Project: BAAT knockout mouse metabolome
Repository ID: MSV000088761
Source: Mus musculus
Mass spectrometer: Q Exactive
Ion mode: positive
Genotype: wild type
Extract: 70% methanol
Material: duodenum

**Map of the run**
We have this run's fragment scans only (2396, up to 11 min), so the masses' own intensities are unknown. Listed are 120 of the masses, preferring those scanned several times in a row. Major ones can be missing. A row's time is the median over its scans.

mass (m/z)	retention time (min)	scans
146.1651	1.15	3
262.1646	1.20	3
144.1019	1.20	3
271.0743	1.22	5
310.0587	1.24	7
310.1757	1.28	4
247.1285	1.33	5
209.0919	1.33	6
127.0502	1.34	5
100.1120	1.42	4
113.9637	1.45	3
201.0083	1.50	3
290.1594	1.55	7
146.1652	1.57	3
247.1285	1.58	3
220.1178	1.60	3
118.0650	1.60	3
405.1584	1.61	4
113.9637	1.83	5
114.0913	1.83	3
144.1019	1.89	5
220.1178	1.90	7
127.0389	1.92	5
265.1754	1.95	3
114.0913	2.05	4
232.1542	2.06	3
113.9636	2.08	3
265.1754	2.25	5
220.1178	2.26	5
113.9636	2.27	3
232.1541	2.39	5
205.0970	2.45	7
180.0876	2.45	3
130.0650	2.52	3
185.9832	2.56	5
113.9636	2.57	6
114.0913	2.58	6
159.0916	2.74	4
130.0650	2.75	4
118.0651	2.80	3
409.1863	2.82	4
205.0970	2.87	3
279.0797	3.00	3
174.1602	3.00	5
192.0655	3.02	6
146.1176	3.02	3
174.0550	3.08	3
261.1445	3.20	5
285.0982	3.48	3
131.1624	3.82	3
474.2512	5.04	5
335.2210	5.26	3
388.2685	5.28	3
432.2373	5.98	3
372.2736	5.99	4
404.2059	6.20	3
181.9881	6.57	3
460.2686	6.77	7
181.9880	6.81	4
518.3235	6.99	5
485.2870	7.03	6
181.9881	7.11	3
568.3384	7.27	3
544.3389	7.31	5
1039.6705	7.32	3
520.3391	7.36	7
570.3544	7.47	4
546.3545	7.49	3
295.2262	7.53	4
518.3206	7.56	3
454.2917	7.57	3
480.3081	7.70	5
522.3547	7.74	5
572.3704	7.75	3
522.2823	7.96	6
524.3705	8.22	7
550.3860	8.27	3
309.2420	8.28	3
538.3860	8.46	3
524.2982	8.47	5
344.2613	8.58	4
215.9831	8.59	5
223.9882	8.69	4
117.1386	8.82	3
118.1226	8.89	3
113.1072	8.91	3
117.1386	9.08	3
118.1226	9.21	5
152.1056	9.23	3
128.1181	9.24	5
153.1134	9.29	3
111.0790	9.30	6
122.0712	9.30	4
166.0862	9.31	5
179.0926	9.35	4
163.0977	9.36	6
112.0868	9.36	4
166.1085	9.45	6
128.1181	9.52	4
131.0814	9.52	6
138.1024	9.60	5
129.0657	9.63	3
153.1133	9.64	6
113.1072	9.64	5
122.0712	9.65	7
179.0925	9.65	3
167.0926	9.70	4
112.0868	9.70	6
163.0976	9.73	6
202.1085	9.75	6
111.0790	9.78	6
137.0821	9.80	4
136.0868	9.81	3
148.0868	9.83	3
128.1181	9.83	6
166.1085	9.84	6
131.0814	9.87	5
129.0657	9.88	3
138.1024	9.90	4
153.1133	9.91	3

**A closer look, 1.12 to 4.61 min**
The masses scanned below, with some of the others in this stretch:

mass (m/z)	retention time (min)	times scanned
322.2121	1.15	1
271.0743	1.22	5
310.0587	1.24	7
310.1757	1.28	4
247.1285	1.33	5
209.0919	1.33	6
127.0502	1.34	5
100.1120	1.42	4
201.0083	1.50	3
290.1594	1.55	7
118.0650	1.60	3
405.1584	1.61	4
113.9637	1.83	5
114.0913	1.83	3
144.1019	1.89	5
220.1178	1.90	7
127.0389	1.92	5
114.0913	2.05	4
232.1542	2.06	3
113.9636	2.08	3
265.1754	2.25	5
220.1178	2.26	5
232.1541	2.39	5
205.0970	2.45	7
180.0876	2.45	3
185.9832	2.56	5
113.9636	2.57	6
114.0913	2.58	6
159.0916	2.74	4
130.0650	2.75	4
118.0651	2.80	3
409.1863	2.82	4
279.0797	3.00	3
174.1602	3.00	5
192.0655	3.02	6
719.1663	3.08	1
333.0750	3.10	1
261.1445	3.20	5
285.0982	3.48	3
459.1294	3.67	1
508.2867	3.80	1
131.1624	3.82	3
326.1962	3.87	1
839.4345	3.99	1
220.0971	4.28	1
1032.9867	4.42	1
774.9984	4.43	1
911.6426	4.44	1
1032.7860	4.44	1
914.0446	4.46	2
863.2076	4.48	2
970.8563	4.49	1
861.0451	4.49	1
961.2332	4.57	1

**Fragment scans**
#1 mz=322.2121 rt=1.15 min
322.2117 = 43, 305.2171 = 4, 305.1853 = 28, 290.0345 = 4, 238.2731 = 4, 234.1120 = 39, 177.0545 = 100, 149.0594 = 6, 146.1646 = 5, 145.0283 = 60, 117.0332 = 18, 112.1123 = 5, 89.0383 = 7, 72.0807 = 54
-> C17H28N3O3+; most likely C17H27N3O3 as [M+H]+. No structure assigned. Confidence 0.97.
Peak assignments:
- m/z 72.0807 C4H10N+
- m/z 89.0383 C7H5+
- m/z 112.1123 C7H14N+
- m/z 117.0332 C8H5O+
- m/z 145.0283 C9H5O2+
- m/z 146.1646 C7H20N3+
- m/z 149.0594 C9H9O2+
- m/z 177.0545 C10H9O3+
- m/z 234.1120 C13H16NO3+ (loss of C4H12N2)
- m/z 305.1853 C17H25N2O3+ (loss of NH3)
- m/z 322.2117 C17H28N3O3+ (precursor)
Possible structures for C17H27N3O3 [M+H]+ (probability):
- COc1cc(C=CC(=O)NCCCNCCCCN)ccc1O (in silico) (18%)
- COc1cc(C=CC(=O)NCCCCNCCCN)ccc1O (16%)
- something else (66%)

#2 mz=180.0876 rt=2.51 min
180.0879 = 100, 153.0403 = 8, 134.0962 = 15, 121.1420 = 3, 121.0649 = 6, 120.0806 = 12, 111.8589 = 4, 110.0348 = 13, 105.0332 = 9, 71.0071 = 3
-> Ion formula C7H10N5O+; adduct and structure open. A better scan would help confirm this.

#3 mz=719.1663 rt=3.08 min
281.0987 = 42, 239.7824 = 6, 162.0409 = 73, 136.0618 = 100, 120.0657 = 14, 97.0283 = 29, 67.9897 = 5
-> Ion formula probably C24H32N8O16P+. Confidence 0.61.
Peak assignments:
- m/z 97.0283 C5H5O2+
- m/z 120.0657 C4H10NO3+
- m/z 136.0618 C5H6N5+
- m/z 162.0409 C6H4N5O+
Possible structures for C24H31N8O16P [M+H]+ (probability):
- CC(O)C(NC(=O)Nc1ncnc2c1ncn2C1OC(COP(=O)(O)OCC2OC(n3ccc(=O)[nH]c3=O)C(O)C2O)C(O)C1O)C(=O)O (42%)
- something else (58%)

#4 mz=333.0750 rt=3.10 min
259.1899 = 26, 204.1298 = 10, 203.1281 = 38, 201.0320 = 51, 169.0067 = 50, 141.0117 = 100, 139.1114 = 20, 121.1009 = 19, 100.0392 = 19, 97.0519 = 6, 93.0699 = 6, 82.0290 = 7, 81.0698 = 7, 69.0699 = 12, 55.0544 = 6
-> C12H17N2O7S+; most likely C12H16N2O7S as [M+H]+. No structure assigned. Confidence 0.73. Class: Pyrimidine nucleosides.
Peak assignments:
- m/z 55.0544 C4H7+
- m/z 69.0699 C5H9+
- m/z 81.0698 C6H9+
- m/z 82.0290 C4H4NO+
- m/z 93.0699 C7H9+
- m/z 100.0392 C4H6NO2+
- m/z 121.1009 C9H13+
- m/z 139.1114 C9H15O+
- m/z 141.0117 C5H5N2OS+
- m/z 169.0067 C6H5N2O2S+
- m/z 201.0320 C7H9N2O3S+
Possible structures for C12H16N2O7S [M+H]+ (probability):
- COC(=O)Cc1cn(C2OC(CO)C(O)C2O)c(=S)[nH]c1=O (39%)
- CC(=O)OCc1cn(C2OC(CO)C(O)C2O)c(=S)[nH]c1=O (8%)
- COC(=O)Cc1cn(C2OC(CO)C(O)C2O)c(=O)[nH]c1=S (6%)
- COC(C=O)c1cn(C2OC(CO)C(O)C2O)c(=S)[nH]c1=O (6%)
- something else (41%)

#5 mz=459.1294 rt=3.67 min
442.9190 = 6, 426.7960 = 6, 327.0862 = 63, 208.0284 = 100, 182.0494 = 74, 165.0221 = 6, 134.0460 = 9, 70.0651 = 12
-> Likely CSc1nc(NC(=O)NC(C(=O)O)C(C)O)c2ncn(C3OC(CO)C(O)C3O)c2n1 (C16H22N6O8S, [M+H]+). Confidence 0.73. Class: Purine nucleosides.
Peak assignments:
- m/z 70.0651 C4H8N+
- m/z 134.0460 C5H4N5+
- m/z 182.0494 C6H8N5S+
- m/z 208.0284 C7H6N5OS+
- m/z 327.0862 C11H15N6O4S+ from *n1cnc2c(NC(=O)NC(C(=O)O)C(C)O)nc(SC)nc21
Possible structures for C16H22N6O8S [M+H]+ (probability):
- CSc1nc(NC(=O)NC(C(=O)O)C(C)O)c2ncn(C3OC(CO)C(O)C3O)c2n1 (73%)
- something else (27%)

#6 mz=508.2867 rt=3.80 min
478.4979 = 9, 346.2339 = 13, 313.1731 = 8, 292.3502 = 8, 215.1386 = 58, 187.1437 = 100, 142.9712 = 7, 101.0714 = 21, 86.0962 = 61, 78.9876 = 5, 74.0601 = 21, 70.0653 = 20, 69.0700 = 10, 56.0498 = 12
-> Losses from the precursor: C6H10O5 to 346.2339. Small ions: 101.0714 C4H9N2O+, 86.0962 C5H12N+, 74.0601 C3H8NO+, 70.0653 C4H8N+, 69.0700 C5H9+, 56.0498 C3H6N+. Possible markers: 86.0962 (leucine or isoleucine immonium), 70.0653 (proline immonium). Formula candidates: C22H42N3O10+, score 0.12. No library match.

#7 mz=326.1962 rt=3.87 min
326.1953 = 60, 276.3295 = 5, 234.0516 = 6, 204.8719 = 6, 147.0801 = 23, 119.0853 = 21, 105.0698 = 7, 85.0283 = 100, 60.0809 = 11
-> Lipid: CAR 10:3;O (C17H27NO5, [M+H]+). Only the carbons, unsaturation and extra oxygens of the chain are known.
Peak assignments:
- m/z 60.0809 C3H10N+
- m/z 85.0283 C4H5O2+
- m/z 105.0698 C8H9+
- m/z 119.0853 C9H11+
- m/z 147.0801 C10H11O+
- m/z 326.1953 C17H28NO5+ (precursor)

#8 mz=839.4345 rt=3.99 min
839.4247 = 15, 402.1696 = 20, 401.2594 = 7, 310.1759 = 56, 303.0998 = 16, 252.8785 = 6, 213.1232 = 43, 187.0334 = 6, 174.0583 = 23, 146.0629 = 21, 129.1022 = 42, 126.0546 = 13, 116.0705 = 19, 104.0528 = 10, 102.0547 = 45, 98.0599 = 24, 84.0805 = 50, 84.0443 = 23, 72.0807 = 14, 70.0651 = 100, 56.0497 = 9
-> Ion formula C38H63N8O11S+; adduct and structure open. Confidence 0.93. Class: Carboxylic acids and derivatives.
Peak assignments:
- m/z 56.0497 C3H6N+
- m/z 70.0651 C4H8N+
- m/z 72.0807 C4H10N+
- m/z 84.0443 C4H6NO+
- m/z 84.0805 C5H10N+
- m/z 98.0599 C5H8NO+
- m/z 102.0547 C4H8NO2+
- m/z 104.0528 C4H10NS+
- m/z 116.0705 C5H10NO2+
- m/z 126.0546 C6H8NO2+
- m/z 129.1022 C6H13N2O+
- m/z 146.0629 C6H12NOS+
- m/z 174.0583 C7H12NO2S+
- m/z 839.4247 C38H63N8O11S+ (precursor)

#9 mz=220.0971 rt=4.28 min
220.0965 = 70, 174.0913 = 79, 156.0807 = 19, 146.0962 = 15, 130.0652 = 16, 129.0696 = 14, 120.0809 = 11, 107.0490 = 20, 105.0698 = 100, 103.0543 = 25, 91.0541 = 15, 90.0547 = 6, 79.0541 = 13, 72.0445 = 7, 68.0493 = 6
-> Ion formula C12H14NO3+; adduct and structure open. Confidence 0.99. Class: Carboxylic acids and derivatives.
Peak assignments:
- m/z 68.0493 C4H6N+
- m/z 72.0445 C3H6NO+
- m/z 79.0541 C6H7+
- m/z 90.0547 C3H8NO2+
- m/z 91.0541 C7H7+
- m/z 103.0543 C8H7+
- m/z 105.0698 C8H9+
- m/z 107.0490 C7H7O+
- m/z 120.0809 C8H10N+
- m/z 129.0696 C10H9+ (loss of C2H5NO3)
- m/z 130.0652 C9H8N+ (loss of C3H6O3)
- m/z 146.0962 C10H12N+ (loss of C2H2O3)
- m/z 156.0807 C11H10N+ (loss of CH2O2 + H2O)
- m/z 174.0913 C11H12NO+ (loss of CH2O2)
- m/z 220.0965 C12H14NO3+ (precursor)

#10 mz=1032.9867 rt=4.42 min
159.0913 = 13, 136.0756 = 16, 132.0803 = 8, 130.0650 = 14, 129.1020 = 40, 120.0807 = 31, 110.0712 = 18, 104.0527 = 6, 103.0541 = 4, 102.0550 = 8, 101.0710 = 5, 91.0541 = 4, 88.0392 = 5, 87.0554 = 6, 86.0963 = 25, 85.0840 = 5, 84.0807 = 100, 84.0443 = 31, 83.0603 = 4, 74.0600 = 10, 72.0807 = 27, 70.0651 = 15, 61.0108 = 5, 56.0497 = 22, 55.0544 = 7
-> Small ions: 159.0913 C10H11N2+, 136.0756 C8H10NO+, 132.0803 C9H10N+, 130.0650 C9H8N+, 129.1020 C6H13N2O+, 120.0807 C8H10N+, 110.0712 C5H8N3+, 102.0550 C4H8NO2+, 101.0710 C4H9N2O+, 87.0554 C3H7N2O+, 86.0963 C5H12N+, 84.0807 C5H10N+, 84.0443 C4H6NO+, 74.0600 C3H8NO+, 72.0807 C4H10N+, 70.0651 C4H8N+, 56.0497 C3H6N+, 55.0544 C4H7+. Possible markers: 136.0756 (tyrosine immonium), 120.0807 (phenylalanine immonium), 110.0712 (histidine immonium). No formula scored well. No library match.

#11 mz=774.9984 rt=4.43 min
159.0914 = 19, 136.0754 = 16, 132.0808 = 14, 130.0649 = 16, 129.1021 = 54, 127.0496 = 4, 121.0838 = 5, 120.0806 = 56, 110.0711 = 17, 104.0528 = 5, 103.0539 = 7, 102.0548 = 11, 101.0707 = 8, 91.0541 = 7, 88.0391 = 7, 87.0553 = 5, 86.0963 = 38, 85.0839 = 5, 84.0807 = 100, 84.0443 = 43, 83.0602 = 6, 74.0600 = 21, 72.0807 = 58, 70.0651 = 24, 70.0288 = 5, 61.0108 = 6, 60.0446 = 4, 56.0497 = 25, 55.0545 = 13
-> Small ions: 159.0914 C10H11N2+, 136.0754 C8H10NO+, 132.0808 C9H10N+, 130.0649 C9H8N+, 129.1021 C6H13N2O+, 120.0806 C8H10N+, 110.0711 C5H8N3+, 103.0539 C8H7+, 102.0548 C4H8NO2+, 101.0707 C4H9N2O+, 91.0541 C7H7+, 88.0391 C3H6NO2+, 87.0553 C3H7N2O+, 86.0963 C5H12N+, 84.0807 C5H10N+, 84.0443 C4H6NO+, 83.0602 C4H7N2+, 74.0600 C3H8NO+, 72.0807 C4H10N+, 70.0651 C4H8N+, 56.0497 C3H6N+, 55.0545 C4H7+. Possible markers: 159.0914 (tryptophan immonium), 136.0754 (tyrosine immonium), 130.0649 (indole methylene). No formula scored well. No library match.

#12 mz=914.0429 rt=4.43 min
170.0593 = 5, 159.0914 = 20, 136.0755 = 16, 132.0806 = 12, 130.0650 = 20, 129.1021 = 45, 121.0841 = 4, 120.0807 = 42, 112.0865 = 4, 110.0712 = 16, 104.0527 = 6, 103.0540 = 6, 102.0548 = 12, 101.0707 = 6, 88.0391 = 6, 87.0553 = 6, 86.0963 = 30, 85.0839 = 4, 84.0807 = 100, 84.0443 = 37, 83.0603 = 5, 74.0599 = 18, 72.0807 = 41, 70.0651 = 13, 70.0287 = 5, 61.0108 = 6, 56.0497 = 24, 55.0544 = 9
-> Small ions: 159.0914 C10H11N2+, 136.0755 C8H10NO+, 132.0806 C9H10N+, 130.0650 C9H8N+, 129.1021 C6H13N2O+, 120.0807 C8H10N+, 110.0712 C5H8N3+, 103.0540 C8H7+, 102.0548 C4H8NO2+, 101.0707 C4H9N2O+, 88.0391 C3H6NO2+, 87.0553 C3H7N2O+, 86.0963 C5H12N+, 84.0807 C5H10N+, 84.0443 C4H6NO+, 83.0603 C4H7N2+, 74.0599 C3H8NO+, 72.0807 C4H10N+, 70.0651 C4H8N+, 70.0287 C3H4NO+, 56.0497 C3H6N+, 55.0544 C4H7+. Possible markers: 159.0914 (tryptophan immonium), 136.0755 (tyrosine immonium), 130.0650 (indole methylene). No formula scored well. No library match.

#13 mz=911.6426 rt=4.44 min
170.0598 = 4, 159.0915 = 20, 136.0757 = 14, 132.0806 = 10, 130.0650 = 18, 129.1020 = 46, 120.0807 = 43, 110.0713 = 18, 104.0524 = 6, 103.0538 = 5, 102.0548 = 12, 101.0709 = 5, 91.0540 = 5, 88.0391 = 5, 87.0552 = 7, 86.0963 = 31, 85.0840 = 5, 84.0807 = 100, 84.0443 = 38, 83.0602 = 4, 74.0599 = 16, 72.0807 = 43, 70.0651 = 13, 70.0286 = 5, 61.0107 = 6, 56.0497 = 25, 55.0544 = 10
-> Small ions: 159.0915 C10H11N2+, 136.0757 C8H10NO+, 132.0806 C9H10N+, 130.0650 C9H8N+, 129.1020 C6H13N2O+, 120.0807 C8H10N+, 110.0713 C5H8N3+, 103.0538 C8H7+, 102.0548 C4H8NO2+, 101.0709 C4H9N2O+, 91.0540 C7H7+, 87.0552 C3H7N2O+, 86.0963 C5H12N+, 84.0807 C5H10N+, 84.0443 C4H6NO+, 74.0599 C3H8NO+, 72.0807 C4H10N+, 70.0651 C4H8N+, 56.0497 C3H6N+, 55.0544 C4H7+. Possible markers: 159.0915 (tryptophan immonium), 130.0650 (indole methylene), 120.0807 (phenylalanine immonium). No formula scored well. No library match.

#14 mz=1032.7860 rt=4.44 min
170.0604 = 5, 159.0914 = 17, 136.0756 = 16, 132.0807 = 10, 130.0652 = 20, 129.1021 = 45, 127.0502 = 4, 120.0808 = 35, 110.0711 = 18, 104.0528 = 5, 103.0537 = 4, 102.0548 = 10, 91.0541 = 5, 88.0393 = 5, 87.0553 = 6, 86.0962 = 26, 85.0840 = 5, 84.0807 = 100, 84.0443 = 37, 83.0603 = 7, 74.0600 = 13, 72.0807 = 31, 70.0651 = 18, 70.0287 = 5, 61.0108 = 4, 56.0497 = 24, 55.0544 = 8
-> Small ions: 159.0914 C10H11N2+, 136.0756 C8H10NO+, 132.0807 C9H10N+, 130.0652 C9H8N+, 129.1021 C6H13N2O+, 120.0808 C8H10N+, 110.0711 C5H8N3+, 102.0548 C4H8NO2+, 87.0553 C3H7N2O+, 86.0962 C5H12N+, 84.0807 C5H10N+, 84.0443 C4H6NO+, 83.0603 C4H7N2+, 74.0600 C3H8NO+, 72.0807 C4H10N+, 70.0651 C4H8N+, 56.0497 C3H6N+, 55.0544 C4H7+. Possible markers: 159.0914 (tryptophan immonium), 136.0756 (tyrosine immonium), 130.0652 (indole methylene). No formula scored well. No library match.

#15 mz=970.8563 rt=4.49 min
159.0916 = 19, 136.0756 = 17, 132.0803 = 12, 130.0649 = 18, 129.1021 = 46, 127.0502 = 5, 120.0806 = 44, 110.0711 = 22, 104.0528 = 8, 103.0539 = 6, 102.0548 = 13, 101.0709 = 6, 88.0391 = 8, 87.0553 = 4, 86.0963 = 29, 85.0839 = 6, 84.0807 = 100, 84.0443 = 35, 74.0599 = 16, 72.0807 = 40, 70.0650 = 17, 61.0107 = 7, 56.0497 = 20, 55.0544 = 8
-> Small ions: 159.0916 C10H11N2+, 136.0756 C8H10NO+, 132.0803 C9H10N+, 130.0649 C9H8N+, 129.1021 C6H13N2O+, 120.0806 C8H10N+, 110.0711 C5H8N3+, 103.0539 C8H7+, 102.0548 C4H8NO2+, 101.0709 C4H9N2O+, 88.0391 C3H6NO2+, 86.0963 C5H12N+, 84.0807 C5H10N+, 84.0443 C4H6NO+, 74.0599 C3H8NO+, 72.0807 C4H10N+, 70.0650 C4H8N+, 56.0497 C3H6N+, 55.0544 C4H7+. Possible markers: 159.0916 (tryptophan immonium), 136.0756 (tyrosine immonium), 130.0649 (indole methylene). No formula scored well. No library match.

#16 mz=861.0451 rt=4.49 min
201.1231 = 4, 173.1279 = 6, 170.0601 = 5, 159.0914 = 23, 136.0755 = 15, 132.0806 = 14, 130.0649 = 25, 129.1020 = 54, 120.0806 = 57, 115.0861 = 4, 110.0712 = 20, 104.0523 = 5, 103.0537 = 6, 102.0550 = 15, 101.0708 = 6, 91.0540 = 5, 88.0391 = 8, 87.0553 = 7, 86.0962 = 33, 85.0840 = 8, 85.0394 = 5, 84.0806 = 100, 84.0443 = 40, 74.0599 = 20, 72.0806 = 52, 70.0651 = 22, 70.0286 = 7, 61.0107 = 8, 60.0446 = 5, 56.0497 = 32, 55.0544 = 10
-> Small ions: 173.1279 C8H17N2O2+, 159.0914 C10H11N2+, 136.0755 C8H10NO+, 132.0806 C9H10N+, 130.0649 C9H8N+, 129.1020 C6H13N2O+, 120.0806 C8H10N+, 110.0712 C5H8N3+, 103.0537 C8H7+, 102.0550 C4H8NO2+, 101.0708 C4H9N2O+, 91.0540 C7H7+, 88.0391 C3H6NO2+, 87.0553 C3H7N2O+, 86.0962 C5H12N+, 84.0806 C5H10N+, 84.0443 C4H6NO+, 74.0599 C3H8NO+, 72.0806 C4H10N+, 70.0651 C4H8N+, 70.0286 C3H4NO+, 56.0497 C3H6N+, 55.0544 C4H7+. Possible markers: 159.0914 (tryptophan immonium), 130.0649 (indole methylene), 120.0806 (phenylalanine immonium). No formula scored well. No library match.

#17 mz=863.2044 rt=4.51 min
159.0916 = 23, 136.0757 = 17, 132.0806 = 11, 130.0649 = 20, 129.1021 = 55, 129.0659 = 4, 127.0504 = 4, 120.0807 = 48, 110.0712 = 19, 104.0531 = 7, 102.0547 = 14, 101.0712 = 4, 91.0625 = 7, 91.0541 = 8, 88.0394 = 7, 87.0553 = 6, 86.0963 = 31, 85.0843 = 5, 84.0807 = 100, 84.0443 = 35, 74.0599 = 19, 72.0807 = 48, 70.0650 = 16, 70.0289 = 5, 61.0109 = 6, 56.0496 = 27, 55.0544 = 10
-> Small ions: 159.0916 C10H11N2+, 136.0757 C8H10NO+, 132.0806 C9H10N+, 130.0649 C9H8N+, 129.1021 C6H13N2O+, 120.0807 C8H10N+, 110.0712 C5H8N3+, 102.0547 C4H8NO2+, 91.0541 C7H7+, 88.0394 C3H6NO2+, 87.0553 C3H7N2O+, 86.0963 C5H12N+, 84.0807 C5H10N+, 84.0443 C4H6NO+, 74.0599 C3H8NO+, 72.0807 C4H10N+, 70.0650 C4H8N+, 70.0289 C3H4NO+, 56.0496 C3H6N+, 55.0544 C4H7+. Possible markers: 159.0916 (tryptophan immonium), 136.0757 (tyrosine immonium), 130.0649 (indole methylene). No formula scored well. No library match.

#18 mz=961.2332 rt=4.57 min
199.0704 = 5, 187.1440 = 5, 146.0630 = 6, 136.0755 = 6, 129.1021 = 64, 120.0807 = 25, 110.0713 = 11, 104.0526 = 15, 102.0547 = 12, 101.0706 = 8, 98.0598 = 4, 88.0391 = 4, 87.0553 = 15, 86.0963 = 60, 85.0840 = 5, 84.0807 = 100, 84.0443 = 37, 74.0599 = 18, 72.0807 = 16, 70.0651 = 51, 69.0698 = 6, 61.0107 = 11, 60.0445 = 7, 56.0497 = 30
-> Small ions: 136.0755 C8H10NO+, 129.1021 C6H13N2O+, 120.0807 C8H10N+, 110.0713 C5H8N3+, 102.0547 C4H8NO2+, 101.0706 C4H9N2O+, 87.0553 C3H7N2O+, 86.0963 C5H12N+, 84.0807 C5H10N+, 84.0443 C4H6NO+, 74.0599 C3H8NO+, 72.0807 C4H10N+, 70.0651 C4H8N+, 69.0698 C5H9+, 60.0445 C2H6NO+, 56.0497 C3H6N+. Possible markers: 120.0807 (phenylalanine immonium), 86.0963 (leucine or isoleucine immonium), 84.0807 (lysine or pipecolate immonium). No formula scored well. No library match.

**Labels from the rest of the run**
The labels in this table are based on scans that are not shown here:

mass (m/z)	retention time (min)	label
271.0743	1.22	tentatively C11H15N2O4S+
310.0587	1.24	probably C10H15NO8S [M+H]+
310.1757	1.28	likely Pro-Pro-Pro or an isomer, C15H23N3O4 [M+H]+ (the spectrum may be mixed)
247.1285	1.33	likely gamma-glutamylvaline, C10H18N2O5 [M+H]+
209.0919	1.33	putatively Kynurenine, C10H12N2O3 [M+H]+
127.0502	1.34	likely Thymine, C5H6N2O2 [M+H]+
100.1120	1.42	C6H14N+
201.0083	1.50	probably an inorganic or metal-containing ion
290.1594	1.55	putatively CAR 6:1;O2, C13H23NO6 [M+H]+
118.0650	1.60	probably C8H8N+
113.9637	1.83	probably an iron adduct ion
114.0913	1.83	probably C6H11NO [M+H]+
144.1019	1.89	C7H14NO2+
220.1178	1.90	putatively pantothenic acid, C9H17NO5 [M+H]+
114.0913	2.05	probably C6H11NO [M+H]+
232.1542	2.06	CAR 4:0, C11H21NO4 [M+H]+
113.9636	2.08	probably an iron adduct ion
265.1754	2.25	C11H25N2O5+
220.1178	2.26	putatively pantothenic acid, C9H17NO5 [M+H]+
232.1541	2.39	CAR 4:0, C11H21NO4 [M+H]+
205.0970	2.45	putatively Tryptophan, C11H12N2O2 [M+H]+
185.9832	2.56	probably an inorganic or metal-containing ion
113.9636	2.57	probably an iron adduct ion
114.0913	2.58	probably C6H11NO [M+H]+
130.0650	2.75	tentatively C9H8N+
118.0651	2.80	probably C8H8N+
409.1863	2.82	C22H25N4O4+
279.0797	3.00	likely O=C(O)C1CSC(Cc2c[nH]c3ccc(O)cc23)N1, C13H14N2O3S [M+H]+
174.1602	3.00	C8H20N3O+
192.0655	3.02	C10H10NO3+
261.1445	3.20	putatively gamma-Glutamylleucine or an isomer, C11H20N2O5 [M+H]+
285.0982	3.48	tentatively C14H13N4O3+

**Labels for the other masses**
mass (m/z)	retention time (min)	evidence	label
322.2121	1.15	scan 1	probably C17H27N3O3 [M+H]+
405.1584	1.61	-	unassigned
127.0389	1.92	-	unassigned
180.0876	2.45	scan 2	probably C7H10N5O+
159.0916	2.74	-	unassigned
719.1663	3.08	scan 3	tentatively C24H32N8O16P+
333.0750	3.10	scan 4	probably C12H16N2O7S [M+H]+
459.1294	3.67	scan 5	likely CSc1nc(NC(=O)NC(C(=O)O)C(C)O)c2ncn(C3OC(CO)C(O)C3O)c2n1, C16H22N6O8S [M+H]+
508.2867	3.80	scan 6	unassigned
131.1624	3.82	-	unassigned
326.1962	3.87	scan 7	CAR 10:3;O, C17H27NO5 [M+H]+
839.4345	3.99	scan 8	C38H63N8O11S+
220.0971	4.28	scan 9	C12H14NO3+
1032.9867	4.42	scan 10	unassigned
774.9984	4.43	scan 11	unassigned
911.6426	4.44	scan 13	unassigned
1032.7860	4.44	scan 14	unassigned
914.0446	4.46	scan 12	unassigned
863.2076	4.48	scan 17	unassigned
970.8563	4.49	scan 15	unassigned
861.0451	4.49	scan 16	unassigned
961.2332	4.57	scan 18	unassigned